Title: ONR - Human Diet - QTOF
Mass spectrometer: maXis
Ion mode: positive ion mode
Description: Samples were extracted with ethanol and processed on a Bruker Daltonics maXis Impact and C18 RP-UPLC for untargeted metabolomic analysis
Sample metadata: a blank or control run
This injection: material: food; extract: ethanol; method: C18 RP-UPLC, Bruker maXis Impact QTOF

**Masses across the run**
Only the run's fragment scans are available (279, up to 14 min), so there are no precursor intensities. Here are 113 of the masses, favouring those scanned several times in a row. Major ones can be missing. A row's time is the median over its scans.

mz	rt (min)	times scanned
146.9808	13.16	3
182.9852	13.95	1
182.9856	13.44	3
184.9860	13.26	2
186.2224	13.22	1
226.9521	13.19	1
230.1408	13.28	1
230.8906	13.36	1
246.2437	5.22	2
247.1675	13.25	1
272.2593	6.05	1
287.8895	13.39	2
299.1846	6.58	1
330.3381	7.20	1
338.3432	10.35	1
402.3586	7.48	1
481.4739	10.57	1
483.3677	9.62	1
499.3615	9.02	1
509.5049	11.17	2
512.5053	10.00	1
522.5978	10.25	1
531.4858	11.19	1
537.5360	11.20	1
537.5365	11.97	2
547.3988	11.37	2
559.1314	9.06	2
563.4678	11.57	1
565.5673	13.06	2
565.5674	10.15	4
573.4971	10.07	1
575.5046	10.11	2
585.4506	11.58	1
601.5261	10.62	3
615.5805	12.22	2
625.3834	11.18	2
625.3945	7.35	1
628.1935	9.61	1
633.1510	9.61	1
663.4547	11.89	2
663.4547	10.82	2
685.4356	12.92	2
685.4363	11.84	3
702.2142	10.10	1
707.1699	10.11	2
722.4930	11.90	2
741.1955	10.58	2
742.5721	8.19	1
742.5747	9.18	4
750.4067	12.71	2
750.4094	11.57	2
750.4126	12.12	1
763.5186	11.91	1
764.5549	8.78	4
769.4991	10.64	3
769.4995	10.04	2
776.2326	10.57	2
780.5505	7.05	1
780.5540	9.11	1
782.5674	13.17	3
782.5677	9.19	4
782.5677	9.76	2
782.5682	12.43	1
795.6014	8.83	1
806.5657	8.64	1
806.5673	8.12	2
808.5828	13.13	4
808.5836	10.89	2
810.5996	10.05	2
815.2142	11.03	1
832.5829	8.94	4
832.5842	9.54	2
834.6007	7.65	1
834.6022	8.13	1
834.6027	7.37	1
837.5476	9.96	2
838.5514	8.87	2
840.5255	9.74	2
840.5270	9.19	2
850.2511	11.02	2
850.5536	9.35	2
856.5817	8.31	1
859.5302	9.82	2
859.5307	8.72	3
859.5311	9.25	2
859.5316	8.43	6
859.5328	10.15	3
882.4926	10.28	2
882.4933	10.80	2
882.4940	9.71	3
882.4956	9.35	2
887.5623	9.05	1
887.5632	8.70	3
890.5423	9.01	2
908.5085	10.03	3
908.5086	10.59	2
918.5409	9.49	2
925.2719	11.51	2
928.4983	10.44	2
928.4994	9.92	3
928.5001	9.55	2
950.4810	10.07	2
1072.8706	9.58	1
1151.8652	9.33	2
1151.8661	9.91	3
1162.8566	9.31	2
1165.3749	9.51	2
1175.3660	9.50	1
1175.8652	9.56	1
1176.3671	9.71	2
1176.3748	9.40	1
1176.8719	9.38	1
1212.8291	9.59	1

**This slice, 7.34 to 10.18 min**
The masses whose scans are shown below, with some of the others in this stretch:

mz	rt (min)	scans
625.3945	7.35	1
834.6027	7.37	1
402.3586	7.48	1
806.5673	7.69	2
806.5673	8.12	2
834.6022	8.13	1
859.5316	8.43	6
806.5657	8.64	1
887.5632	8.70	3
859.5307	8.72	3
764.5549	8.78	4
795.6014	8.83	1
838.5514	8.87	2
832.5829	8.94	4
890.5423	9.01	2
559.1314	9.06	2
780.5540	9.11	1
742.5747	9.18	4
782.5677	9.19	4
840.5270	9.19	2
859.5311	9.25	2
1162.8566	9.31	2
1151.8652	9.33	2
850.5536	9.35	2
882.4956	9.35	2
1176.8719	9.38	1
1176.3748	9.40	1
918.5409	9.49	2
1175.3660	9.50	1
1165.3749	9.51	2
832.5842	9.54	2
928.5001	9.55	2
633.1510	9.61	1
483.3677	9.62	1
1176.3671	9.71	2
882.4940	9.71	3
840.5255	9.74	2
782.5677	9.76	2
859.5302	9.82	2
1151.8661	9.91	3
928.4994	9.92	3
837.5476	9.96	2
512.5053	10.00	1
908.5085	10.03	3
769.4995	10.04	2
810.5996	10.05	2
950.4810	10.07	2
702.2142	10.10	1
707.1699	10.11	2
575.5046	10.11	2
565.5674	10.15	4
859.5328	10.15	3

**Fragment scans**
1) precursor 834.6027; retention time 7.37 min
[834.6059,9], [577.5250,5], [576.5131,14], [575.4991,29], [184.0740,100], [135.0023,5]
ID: Level 3: PC 40:6 | C48H84NO8P | [M+H]+.

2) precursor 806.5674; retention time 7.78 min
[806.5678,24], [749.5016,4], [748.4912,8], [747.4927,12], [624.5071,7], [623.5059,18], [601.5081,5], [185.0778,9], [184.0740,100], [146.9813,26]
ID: Likely formula C46H80NO8P ([M+H]+, ion C46H81NO8P+).
Peak assignments: 748.4912: C42H71NO8P+ | 806.5678: C46H81NO8P+ precursor

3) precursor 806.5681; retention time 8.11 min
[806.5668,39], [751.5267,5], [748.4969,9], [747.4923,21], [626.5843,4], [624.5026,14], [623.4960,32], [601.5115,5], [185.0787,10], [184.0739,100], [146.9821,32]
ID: Likely formula C46H80NO8P ([M+H]+, ion C46H81NO8P+). Likely class: Glycerophospholipids.
Peak assignments: 751.5267: C43H76O8P+ | 806.5668: C46H81NO8P+ precursor

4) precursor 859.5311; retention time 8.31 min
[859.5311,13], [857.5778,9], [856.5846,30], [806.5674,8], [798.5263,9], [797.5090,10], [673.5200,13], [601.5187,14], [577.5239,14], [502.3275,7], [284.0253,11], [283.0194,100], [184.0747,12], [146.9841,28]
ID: Lipid PI 34:1 (C43H81O13P, [M+Na]+); chains and positions are not fixed.
Peak assignments: 146.9841: C4H4O4P+ | 283.0194: C6H13NaO9P+ | 673.5200: C36H74NaO9+ | 859.5311: C43H81NaO13P+ precursor

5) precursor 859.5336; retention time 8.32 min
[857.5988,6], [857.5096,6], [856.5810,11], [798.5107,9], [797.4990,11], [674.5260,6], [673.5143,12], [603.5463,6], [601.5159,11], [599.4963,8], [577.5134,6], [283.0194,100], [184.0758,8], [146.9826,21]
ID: Lipid PI 34:1 (C43H81O13P, [M+Na]+); chains and positions are not fixed.
Peak assignments: 146.9826: C2H5NaO4P+ | 283.0194: C6H13NaO9P+ | 601.5159: C37H70NaO4+

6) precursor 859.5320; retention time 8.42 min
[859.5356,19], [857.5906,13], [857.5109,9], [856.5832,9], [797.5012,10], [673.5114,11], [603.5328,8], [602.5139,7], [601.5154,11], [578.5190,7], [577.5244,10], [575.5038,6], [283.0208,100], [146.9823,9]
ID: Lipid PI 34:1 (C43H81O13P, [M+Na]+); chains and positions are not fixed.
Peak assignments: 146.9823: C2H5NaO4P+ | 575.5038: C37H67O4+ | 601.5154: C37H70NaO4+ | 859.5356: C43H81NaO13P+ precursor

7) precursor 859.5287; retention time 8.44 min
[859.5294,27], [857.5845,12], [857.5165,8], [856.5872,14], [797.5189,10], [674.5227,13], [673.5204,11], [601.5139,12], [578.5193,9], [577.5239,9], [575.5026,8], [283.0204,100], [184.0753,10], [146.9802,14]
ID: Lipid PI 34:1 (C43H81O13P, [M+Na]+); chains and positions are not fixed.
Peak assignments: 673.5204: C36H74NaO9+ | 859.5294: C43H81NaO13P+ precursor

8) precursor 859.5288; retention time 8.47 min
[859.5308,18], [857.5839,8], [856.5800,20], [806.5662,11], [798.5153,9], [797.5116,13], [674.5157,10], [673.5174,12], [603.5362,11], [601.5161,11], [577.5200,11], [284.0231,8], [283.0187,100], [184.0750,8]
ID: Lipid PI 34:1 (C43H81O13P, [M+Na]+); chains and positions are not fixed.
Peak assignments: 283.0187: C6H13NaO9P+ | 577.5200: C37H69O4+ | 601.5161: C37H70NaO4+ | 603.5362: C39H71O4+ | 859.5308: C43H81NaO13P+ precursor

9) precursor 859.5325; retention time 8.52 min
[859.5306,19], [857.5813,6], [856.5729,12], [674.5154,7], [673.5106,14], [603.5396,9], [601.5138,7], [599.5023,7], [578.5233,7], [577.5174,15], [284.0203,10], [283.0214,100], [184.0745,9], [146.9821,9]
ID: Lipid PI 34:1 (C43H81O13P, [M+Na]+); chains and positions are not fixed.
Peak assignments: 146.9821: C2H5NaO4P+ | 859.5306: C43H81NaO13P+ precursor

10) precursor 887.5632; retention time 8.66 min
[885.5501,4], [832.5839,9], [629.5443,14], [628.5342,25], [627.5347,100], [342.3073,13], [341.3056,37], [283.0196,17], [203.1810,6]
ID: Likely formula C47H83O13P ([M+H]+, ion C47H84O13P+). Likely class: Glycerophospholipids.
Peak assignments: 341.3056: C21H41O3+ | 627.5347: C41H71O4+

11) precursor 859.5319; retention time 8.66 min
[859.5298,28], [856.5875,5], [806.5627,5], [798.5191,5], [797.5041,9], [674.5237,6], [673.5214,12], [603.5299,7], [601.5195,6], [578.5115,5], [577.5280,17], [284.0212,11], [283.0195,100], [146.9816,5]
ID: Lipid PI 34:1 (C43H81O13P, [M+Na]+); chains and positions are not fixed.
Peak assignments: 146.9816: C2H5NaO4P+ | 283.0195: C6H13NaO9P+ | 673.5214: C36H74NaO9+ | 859.5298: C43H81NaO13P+ precursor

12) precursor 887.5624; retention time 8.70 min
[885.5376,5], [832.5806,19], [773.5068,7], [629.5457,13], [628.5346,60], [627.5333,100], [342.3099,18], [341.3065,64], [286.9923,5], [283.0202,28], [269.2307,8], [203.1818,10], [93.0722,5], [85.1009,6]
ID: Likely formula C47H83O13P ([M+H]+, ion C47H84O13P+). Likely class: Glycerophospholipids.
Peak assignments: 85.1009: C6H13+ | 341.3065: C21H41O3+ | 627.5333: C41H71O4+

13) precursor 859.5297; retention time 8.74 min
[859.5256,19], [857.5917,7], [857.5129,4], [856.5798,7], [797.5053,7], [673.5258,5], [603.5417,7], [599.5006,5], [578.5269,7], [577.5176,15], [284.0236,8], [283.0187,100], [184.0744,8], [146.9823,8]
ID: Lipid PI 34:1 (C43H81O13P, [M+Na]+); chains and positions are not fixed.
Peak assignments: 146.9823: C2H5NaO4P+ | 283.0187: C6H13NaO9P+ | 599.5006: C37H68NaO4+ | 859.5256: C43H81NaO13P+ precursor

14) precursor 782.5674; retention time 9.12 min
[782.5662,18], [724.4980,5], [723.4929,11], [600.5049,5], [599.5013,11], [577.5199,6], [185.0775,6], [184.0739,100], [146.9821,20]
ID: Ion formula C42H82NNaO8P+; adduct and structure open. Likely class: Glycerophospholipids.
Peak assignments: 146.9821: C2H5NaO4P+ | 577.5199: C37H69O4+ | 723.4929: C39H73NaO8P+ | 782.5662: C42H82NNaO8P+ precursor

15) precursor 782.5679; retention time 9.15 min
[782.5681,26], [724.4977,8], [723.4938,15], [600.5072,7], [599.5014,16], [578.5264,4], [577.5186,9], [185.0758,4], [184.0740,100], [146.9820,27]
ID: Ion formula C42H82NNaO8P+; adduct and structure open. Likely class: Glycerophospholipids.
Peak assignments: 146.9820: C2H5NaO4P+ | 723.4938: C39H73NaO8P+ | 782.5681: C42H82NNaO8P+ precursor

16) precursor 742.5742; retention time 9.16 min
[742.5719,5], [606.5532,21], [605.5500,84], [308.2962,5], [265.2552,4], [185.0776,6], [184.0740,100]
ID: [M+H]+ of PC O-34:3, C42H80NO7P (rule-based lipid annotation).
Peak assignments: 308.2962: C20H38NO+ | 605.5500: C39H73O4+ | 742.5719: C42H81NO7P+ precursor

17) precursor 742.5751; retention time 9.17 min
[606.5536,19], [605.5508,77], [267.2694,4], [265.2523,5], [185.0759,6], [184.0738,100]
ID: Level 3: PC O-34:3 | C42H80NO7P | [M+H]+.
Peak assignments: 265.2523: C18H33O+ | 267.2694: C18H35O+ | 605.5508: C39H73O4+

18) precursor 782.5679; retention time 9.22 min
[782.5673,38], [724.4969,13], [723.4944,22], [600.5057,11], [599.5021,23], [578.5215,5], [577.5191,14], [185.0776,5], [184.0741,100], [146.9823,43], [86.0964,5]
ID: Ion formula C42H82NNaO8P+; adduct and structure open. Likely class: Glycerophospholipids.
Peak assignments: 86.0964: C5H12N+ | 146.9823: C2H5NaO4P+ | 723.4944: C39H73NaO8P+ | 782.5673: C42H82NNaO8P+ precursor

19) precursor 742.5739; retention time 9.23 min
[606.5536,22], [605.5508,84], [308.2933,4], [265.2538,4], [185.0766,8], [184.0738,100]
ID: [M+H]+ of PC O-34:3, C42H80NO7P (rule-based lipid annotation). Only the total of carbons and double bonds is known.
Peak assignments: 265.2538: C18H33O+ | 605.5508: C39H73O4+

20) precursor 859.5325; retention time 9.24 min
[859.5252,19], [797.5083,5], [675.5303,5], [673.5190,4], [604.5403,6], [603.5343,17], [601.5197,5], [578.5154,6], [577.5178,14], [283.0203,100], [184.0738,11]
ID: Likely formula C43H81O13P ([M+Na]+, ion C43H81NaO13P+). Likely class: Glycerophospholipids.
Peak assignments: 601.5197: C39H69O4+ | 673.5190: C38H74O7P+ | 859.5252: C43H81NaO13P+ precursor

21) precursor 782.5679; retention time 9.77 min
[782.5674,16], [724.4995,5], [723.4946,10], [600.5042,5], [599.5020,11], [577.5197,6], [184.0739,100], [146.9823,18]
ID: Ion formula C42H82NNaO8P+; adduct and structure open. Likely class: Glycerophospholipids.
Peak assignments: 146.9823: C2H5NaO4P+ | 577.5197: C37H69O4+ | 723.4946: C39H73NaO8P+ | 782.5674: C42H82NNaO8P+ precursor

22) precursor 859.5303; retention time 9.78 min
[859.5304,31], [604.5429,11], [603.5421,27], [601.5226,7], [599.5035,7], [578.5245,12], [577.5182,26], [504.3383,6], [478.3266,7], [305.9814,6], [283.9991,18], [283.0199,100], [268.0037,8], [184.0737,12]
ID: Likely formula C43H81O13P ([M+Na]+, ion C43H81NaO13P+). Likely class: Glycerophospholipids.
Peak assignments: 283.0199: C6H13NaO9P+ | 859.5304: C43H81NaO13P+ precursor

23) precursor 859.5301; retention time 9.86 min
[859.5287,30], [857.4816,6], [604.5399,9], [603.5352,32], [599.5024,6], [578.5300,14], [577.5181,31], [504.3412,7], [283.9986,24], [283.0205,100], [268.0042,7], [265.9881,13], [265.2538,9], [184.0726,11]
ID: Likely formula C43H81O13P ([M+Na]+, ion C43H81NaO13P+). Likely class: Glycerophospholipids.
Peak assignments: 265.2538: C18H33O+ | 859.5287: C43H81NaO13P+ precursor

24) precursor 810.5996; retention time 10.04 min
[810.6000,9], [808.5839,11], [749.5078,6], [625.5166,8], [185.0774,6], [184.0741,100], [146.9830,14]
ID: Likely formula C46H84NO8P ([M+H]+, ion C46H85NO8P+). Likely class: Glycerophospholipids.
Peak assignments: 625.5166: C34H74O7P+ | 810.6000: C46H85NO8P+ precursor

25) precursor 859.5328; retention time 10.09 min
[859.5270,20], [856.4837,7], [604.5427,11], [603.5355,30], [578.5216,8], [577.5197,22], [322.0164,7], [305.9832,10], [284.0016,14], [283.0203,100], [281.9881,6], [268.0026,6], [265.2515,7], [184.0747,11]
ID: Likely formula C43H81O13P ([M+Na]+, ion C43H81NaO13P+).
Peak assignments: 265.2515: C16H34NaO+ | 577.5197: C37H69O4+ | 603.5355: C39H71O4+ | 859.5270: C43H81NaO13P+ precursor

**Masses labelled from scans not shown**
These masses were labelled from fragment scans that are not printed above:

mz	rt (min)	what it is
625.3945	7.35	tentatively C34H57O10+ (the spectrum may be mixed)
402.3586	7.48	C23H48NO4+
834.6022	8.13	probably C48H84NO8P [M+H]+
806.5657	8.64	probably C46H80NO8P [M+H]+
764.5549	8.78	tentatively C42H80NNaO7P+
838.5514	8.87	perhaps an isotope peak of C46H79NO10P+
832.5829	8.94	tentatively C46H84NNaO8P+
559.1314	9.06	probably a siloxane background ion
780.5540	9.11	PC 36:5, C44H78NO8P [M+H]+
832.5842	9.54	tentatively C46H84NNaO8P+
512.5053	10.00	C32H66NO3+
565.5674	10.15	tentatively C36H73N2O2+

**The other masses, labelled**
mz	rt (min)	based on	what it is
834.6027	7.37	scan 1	PC 40:6, C48H84NO8P [M+H]+
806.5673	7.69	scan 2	probably C46H80NO8P [M+H]+
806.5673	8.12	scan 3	probably C46H80NO8P [M+H]+
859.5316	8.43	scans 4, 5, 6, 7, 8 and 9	PI 34:1, C43H81O13P [M+Na]+
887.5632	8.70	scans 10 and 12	probably C47H83O13P [M+H]+
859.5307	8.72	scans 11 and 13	PI 34:1, C43H81O13P [M+Na]+
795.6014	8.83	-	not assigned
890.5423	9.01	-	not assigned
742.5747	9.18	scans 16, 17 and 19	PC O-34:3, C42H80NO7P [M+H]+
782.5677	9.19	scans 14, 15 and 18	C42H82NNaO8P+
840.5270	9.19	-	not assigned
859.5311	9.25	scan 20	probably C43H81O13P [M+Na]+
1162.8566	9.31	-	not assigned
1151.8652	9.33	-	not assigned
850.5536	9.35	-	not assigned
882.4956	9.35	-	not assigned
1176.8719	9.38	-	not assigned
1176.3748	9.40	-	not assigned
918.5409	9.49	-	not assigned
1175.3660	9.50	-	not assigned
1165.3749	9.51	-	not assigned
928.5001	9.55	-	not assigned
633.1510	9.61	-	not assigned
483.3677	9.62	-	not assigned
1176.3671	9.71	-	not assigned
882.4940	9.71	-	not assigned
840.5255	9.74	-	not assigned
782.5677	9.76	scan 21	C42H82NNaO8P+
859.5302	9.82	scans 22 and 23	probably C43H81O13P [M+Na]+
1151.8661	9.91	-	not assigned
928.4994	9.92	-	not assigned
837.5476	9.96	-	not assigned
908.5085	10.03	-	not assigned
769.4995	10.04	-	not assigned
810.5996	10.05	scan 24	probably C46H84NO8P [M+H]+
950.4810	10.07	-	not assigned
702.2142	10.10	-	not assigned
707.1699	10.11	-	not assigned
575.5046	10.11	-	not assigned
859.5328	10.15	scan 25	probably C43H81O13P [M+Na]+